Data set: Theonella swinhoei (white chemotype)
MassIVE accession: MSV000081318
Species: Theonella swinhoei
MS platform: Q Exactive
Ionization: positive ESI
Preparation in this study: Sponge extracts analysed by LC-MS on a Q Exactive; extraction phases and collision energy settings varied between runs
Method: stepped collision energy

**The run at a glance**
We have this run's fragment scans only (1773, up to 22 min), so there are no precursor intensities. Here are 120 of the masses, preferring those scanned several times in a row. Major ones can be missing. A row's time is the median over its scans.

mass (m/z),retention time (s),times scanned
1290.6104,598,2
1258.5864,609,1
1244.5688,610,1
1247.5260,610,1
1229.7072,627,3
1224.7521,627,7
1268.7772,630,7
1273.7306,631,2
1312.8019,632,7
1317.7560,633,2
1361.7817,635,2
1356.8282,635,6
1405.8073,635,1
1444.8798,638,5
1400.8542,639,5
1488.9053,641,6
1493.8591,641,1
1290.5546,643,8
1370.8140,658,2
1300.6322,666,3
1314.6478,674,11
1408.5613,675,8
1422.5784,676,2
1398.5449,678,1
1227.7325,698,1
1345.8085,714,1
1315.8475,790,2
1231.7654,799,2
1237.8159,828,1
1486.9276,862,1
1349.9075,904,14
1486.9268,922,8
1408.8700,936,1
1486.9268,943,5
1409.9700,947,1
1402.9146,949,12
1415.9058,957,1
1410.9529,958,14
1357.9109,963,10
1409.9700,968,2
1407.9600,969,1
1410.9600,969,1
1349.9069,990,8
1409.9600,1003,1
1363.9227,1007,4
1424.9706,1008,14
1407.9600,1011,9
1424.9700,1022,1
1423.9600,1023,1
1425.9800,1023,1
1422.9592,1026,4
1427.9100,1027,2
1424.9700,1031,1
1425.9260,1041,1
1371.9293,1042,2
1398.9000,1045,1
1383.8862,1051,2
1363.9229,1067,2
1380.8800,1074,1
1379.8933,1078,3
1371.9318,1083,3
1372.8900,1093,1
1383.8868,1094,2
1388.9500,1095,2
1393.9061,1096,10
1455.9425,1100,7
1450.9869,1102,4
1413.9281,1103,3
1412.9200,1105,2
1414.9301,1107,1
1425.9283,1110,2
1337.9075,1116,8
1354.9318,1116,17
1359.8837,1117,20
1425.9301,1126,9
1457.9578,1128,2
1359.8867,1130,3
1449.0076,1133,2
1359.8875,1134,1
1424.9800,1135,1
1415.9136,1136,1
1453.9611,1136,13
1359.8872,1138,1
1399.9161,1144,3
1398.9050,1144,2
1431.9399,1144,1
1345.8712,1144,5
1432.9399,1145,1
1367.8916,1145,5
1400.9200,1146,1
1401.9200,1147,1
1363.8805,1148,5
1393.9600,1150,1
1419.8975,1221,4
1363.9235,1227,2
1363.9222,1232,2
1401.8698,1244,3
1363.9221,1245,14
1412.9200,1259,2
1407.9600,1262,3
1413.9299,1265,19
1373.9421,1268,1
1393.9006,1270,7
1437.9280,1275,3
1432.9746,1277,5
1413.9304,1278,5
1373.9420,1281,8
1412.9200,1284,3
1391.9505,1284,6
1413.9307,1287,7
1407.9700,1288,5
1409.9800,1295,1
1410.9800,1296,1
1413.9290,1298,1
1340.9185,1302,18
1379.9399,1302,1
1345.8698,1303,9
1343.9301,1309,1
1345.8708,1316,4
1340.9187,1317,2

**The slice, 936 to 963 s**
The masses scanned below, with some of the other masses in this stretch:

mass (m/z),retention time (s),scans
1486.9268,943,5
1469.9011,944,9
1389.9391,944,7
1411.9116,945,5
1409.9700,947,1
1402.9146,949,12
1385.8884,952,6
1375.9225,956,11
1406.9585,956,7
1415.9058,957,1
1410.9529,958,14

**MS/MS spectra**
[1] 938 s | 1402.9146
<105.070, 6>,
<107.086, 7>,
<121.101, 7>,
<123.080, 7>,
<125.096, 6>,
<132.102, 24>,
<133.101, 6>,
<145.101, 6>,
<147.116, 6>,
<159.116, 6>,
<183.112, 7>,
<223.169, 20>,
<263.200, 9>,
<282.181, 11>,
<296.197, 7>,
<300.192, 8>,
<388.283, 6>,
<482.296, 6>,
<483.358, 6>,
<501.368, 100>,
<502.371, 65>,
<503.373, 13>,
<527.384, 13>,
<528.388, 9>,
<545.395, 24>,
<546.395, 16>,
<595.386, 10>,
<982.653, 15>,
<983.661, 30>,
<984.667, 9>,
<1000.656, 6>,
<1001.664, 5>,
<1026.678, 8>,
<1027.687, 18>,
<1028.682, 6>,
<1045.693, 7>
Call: By mass alone: 107.086 C8H11+, 105.070 C8H9+.

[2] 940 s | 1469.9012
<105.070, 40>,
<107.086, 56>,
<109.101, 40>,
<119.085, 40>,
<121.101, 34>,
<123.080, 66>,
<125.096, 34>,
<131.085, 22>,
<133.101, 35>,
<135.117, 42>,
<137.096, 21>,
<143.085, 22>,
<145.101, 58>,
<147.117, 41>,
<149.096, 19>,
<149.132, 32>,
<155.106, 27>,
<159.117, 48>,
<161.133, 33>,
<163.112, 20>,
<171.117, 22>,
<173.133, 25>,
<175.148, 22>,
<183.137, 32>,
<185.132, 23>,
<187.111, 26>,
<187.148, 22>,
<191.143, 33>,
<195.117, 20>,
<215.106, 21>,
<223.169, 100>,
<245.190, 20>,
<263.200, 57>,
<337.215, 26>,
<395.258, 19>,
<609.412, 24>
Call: By mass alone: 119.085 C9H11+, 109.101 C8H13+, 107.086 C8H11+, 105.070 C8H9+.

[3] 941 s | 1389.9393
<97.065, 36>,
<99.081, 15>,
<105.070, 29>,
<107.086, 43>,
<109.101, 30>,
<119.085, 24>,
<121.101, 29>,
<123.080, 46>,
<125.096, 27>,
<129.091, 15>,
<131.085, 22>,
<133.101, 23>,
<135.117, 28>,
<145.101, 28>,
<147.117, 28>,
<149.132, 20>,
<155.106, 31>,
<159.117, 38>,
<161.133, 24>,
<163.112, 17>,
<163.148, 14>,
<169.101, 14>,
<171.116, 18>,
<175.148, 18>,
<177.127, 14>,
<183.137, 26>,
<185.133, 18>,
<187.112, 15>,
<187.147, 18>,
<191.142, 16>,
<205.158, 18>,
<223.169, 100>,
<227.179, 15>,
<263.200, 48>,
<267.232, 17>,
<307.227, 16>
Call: Ion formula probably C78H133O20+.
Peak formulas, by exact mass: 97.065: C6H9O+; 99.081: C6H11O+; 105.070: C8H9+; 107.086: C8H11+; 109.101: C8H13+; 119.085: C9H11+; 129.091: C7H13O2+; 163.148: C12H19+; 169.101: C13H13+; 185.133: C14H17+; 187.112: C13H15O+; 307.227: C19H31O3+

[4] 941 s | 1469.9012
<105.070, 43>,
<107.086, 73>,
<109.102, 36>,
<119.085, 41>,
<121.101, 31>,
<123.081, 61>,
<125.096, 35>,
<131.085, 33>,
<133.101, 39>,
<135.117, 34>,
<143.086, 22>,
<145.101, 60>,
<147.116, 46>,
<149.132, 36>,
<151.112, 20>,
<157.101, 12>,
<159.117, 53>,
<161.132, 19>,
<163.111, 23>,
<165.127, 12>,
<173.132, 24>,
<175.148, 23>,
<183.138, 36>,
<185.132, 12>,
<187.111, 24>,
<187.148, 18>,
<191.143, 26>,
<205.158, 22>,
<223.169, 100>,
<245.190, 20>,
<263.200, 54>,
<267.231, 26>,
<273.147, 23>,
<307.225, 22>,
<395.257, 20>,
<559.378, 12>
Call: By mass alone: 157.101 C12H13+, 143.086 C11H11+, 119.085 C9H11+, 109.102 C8H13+, 107.086 C8H11+, 105.070 C8H9+.

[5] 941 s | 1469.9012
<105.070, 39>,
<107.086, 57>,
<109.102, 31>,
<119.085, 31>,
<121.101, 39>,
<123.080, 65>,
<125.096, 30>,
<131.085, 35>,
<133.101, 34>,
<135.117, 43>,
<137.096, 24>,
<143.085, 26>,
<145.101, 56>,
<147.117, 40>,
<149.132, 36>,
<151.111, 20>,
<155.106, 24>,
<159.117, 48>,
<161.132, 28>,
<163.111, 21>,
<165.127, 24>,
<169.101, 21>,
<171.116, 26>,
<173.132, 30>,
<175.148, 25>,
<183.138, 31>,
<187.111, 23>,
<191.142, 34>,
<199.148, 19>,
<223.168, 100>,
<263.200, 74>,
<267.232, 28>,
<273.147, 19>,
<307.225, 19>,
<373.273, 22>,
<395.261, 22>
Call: By mass alone: 119.085 C9H11+, 109.102 C8H13+, 107.086 C8H11+, 105.070 C8H9+.

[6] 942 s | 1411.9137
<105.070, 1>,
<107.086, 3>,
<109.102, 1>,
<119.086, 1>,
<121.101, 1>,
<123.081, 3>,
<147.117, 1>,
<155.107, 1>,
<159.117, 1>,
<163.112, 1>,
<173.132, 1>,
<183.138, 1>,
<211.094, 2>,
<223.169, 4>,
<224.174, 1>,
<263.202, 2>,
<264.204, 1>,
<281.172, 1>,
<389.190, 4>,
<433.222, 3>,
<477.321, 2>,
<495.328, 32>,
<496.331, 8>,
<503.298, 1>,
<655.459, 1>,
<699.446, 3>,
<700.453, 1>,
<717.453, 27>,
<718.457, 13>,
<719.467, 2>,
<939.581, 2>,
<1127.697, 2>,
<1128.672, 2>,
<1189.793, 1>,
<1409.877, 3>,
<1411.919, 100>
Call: Ion formula probably C78H132NaO20+.

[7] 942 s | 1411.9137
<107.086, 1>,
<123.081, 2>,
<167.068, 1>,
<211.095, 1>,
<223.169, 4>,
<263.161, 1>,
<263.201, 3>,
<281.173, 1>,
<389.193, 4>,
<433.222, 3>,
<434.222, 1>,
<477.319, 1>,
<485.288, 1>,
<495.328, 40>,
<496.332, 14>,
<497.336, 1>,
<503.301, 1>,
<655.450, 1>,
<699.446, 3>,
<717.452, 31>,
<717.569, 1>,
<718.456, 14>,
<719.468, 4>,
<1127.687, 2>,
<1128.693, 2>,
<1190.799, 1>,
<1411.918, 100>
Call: Ion formula probably C78H132NaO20+.
Peak formulas, by exact mass: 389.193: C29H25O+; 1127.687: C61H100NaO17+; 1411.918: precursor

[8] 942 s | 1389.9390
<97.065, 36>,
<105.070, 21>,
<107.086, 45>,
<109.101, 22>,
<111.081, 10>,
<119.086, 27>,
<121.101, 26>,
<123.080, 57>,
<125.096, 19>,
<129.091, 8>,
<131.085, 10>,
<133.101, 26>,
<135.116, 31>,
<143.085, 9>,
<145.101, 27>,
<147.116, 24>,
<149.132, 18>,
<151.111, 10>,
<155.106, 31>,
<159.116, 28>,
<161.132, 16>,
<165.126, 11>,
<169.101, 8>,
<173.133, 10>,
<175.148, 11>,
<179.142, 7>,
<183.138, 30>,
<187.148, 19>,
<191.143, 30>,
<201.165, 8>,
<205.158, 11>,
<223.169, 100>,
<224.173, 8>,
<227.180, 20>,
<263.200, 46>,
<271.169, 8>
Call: Ion formula probably C78H133O20+.
Peak formulas, by exact mass: 97.065: C6H9O+; 105.070: C8H9+; 107.086: C8H11+; 109.101: C8H13+; 111.081: C7H11O+; 119.086: C9H11+; 129.091: C7H13O2+; 151.111: C10H15O+; 201.165: C15H21+; 227.180: C17H23+

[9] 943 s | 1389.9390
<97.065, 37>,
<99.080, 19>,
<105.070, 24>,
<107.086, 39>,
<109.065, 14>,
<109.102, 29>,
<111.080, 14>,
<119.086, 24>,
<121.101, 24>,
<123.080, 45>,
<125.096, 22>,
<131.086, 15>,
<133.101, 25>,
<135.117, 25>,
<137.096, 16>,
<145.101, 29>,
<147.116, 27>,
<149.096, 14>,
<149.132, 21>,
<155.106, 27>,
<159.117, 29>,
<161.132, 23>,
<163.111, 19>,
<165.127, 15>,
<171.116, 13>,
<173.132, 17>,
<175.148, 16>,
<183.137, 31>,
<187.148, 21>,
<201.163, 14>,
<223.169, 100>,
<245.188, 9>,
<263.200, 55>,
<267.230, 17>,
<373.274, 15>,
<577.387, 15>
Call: Ion formula probably C78H133O20+.
Peak formulas, by exact mass: 97.065: C6H9O+; 99.080: C6H11O+; 105.070: C8H9+; 107.086: C8H11+; 109.065: C7H9O+; 109.102: C8H13+; 111.080: C7H11O+; 119.086: C9H11+; 149.096: C10H13O+; 373.274: C24H37O3+

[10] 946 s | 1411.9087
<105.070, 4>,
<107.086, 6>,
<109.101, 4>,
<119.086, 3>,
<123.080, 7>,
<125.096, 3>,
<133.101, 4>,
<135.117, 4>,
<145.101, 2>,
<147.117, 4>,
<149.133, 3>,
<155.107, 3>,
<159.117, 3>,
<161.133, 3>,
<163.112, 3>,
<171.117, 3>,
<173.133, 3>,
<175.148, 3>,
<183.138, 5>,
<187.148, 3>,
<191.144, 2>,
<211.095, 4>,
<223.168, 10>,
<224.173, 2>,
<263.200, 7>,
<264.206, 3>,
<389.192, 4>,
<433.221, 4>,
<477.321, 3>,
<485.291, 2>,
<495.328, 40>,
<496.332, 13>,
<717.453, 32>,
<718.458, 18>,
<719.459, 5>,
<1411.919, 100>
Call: By mass alone: 171.117 C13H15+, 119.086 C9H11+, 109.101 C8H13+, 107.086 C8H11+, 105.070 C8H9+.

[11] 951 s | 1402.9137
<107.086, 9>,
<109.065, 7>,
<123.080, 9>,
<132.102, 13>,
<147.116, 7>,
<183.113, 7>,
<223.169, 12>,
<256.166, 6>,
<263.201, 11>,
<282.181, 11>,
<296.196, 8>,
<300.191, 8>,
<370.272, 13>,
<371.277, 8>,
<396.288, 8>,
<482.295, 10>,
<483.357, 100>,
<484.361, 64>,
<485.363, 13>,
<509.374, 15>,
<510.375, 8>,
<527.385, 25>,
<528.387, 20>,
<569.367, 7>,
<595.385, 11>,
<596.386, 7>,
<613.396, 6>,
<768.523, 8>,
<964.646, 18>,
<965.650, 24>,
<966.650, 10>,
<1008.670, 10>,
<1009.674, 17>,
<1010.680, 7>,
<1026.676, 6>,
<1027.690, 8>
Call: By mass alone: 109.065 C7H9O+, 107.086 C8H11+.

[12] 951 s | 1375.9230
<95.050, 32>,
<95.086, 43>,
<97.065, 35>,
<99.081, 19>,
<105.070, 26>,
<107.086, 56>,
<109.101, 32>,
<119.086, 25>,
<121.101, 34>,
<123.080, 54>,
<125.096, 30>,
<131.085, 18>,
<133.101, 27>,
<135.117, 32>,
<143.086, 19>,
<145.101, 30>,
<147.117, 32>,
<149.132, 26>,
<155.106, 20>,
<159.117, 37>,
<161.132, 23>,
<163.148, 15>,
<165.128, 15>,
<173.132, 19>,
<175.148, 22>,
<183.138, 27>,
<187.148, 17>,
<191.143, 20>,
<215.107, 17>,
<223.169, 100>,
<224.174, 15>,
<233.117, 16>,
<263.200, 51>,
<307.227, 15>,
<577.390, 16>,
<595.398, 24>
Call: Ion formula probably C77H131O20+.
Peak formulas, by exact mass: 95.050: C6H7O+; 95.086: C7H11+; 97.065: C6H9O+; 99.081: C6H11O+; 105.070: C8H9+; 107.086: C8H11+; 109.101: C8H13+; 119.086: C9H11+; 143.086: C11H11+; 163.148: C12H19+; 165.128: C11H17O+; 215.107: C14H15O2+; 307.227: C19H31O3+

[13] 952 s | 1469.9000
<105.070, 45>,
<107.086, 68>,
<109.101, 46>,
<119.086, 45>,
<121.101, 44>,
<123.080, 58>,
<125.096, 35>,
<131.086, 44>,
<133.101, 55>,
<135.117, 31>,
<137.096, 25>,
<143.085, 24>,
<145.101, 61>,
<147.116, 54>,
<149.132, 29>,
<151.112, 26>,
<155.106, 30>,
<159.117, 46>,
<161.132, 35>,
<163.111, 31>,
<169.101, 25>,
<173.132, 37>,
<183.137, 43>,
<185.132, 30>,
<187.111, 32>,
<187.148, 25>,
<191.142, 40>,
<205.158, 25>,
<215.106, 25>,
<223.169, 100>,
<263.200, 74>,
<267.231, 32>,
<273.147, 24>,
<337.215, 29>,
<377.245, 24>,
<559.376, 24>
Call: By mass alone: 119.086 C9H11+, 109.101 C8H13+, 107.086 C8H11+, 105.070 C8H9+.

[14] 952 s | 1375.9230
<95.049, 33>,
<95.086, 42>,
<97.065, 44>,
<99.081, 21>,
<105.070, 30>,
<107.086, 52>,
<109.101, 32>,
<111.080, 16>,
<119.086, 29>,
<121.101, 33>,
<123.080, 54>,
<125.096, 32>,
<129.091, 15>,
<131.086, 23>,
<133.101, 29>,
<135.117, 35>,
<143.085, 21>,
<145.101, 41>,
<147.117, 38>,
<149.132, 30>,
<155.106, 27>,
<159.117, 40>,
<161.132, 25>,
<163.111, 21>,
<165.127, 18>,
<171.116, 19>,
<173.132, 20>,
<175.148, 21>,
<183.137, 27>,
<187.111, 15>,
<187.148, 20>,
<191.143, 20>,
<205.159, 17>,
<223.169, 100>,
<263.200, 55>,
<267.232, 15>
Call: Ion formula probably C77H131O20+.
Peak formulas, by exact mass: 95.049: C6H7O+; 95.086: C7H11+; 97.065: C6H9O+; 99.081: C6H11O+; 105.070: C8H9+; 107.086: C8H11+; 109.101: C8H13+; 111.080: C7H11O+; 119.086: C9H11+; 129.091: C7H13O2+; 143.085: C11H11+; 165.127: C11H17O+; 205.159: C14H21O+

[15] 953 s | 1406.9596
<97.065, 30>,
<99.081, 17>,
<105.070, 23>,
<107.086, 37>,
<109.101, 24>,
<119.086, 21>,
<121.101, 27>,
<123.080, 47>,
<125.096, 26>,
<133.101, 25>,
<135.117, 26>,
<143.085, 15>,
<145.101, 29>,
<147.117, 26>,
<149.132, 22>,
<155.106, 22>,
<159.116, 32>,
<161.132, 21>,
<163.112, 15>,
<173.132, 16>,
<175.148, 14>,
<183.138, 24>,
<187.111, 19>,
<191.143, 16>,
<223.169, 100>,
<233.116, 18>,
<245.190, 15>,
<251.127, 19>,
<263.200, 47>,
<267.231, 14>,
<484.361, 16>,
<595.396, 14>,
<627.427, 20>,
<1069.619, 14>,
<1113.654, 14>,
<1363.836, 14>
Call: Ion formula probably C78H136NO20+.
Peak formulas, by exact mass: 97.065: C6H9O+; 99.081: C6H11O+; 105.070: C8H9+; 107.086: C8H11+; 109.101: C8H13+; 119.086: C9H11+; 143.085: C11H11+; 484.361: C34H46NO+; 1069.619: C55H91NO19+•

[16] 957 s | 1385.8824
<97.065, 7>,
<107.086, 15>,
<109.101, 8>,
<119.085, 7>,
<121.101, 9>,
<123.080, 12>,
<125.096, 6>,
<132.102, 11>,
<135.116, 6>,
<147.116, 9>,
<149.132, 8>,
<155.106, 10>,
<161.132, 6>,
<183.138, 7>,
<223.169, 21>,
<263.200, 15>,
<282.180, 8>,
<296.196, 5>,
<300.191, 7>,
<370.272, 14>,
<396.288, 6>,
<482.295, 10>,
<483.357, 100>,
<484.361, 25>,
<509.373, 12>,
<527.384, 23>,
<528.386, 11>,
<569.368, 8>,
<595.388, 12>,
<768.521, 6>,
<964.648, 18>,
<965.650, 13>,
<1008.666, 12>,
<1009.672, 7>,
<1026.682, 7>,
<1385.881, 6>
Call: By mass alone: 119.085 C9H11+, 109.101 C8H13+, 107.086 C8H11+, 97.065 C6H9O+.

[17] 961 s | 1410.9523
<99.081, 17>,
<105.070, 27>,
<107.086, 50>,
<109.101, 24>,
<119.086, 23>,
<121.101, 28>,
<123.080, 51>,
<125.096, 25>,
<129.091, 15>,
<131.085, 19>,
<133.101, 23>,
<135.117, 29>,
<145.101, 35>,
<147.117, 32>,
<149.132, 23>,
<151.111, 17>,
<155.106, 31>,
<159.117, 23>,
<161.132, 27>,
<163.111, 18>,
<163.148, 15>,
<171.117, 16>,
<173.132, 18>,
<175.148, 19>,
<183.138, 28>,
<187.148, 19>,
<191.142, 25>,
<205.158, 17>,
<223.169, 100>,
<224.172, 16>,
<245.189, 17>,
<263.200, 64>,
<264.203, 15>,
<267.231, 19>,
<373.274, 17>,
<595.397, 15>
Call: Ion formula probably C77H136NO21+. This ion alone may not settle the call.
Peak formulas, by exact mass: 99.081: C6H11O+; 105.070: C8H9+; 107.086: C8H11+; 109.101: C8H13+; 119.086: C9H11+; 129.091: C7H13O2+; 151.111: C10H15O+; 171.117: C13H15+; 373.274: C24H37O3+

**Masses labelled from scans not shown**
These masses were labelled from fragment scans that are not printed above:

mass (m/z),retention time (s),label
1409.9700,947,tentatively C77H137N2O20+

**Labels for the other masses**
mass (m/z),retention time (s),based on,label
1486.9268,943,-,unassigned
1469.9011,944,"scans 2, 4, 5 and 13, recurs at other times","unassigned (perhaps background, or a peak's tail)"
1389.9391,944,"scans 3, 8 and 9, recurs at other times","tentatively C78H133O20+ (perhaps background, or a peak's tail)"
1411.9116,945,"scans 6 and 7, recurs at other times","tentatively C78H132NaO20+ (perhaps background, or a peak's tail)"
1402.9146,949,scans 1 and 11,unassigned
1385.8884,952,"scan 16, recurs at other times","unassigned (perhaps background, or a peak's tail)"
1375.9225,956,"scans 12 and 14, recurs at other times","tentatively C77H131O20+ (perhaps background, or a peak's tail)"
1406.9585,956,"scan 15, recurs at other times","tentatively C78H136NO20+ (perhaps background, or a peak's tail)"
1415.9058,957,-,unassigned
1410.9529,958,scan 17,tentatively C77H136NO21+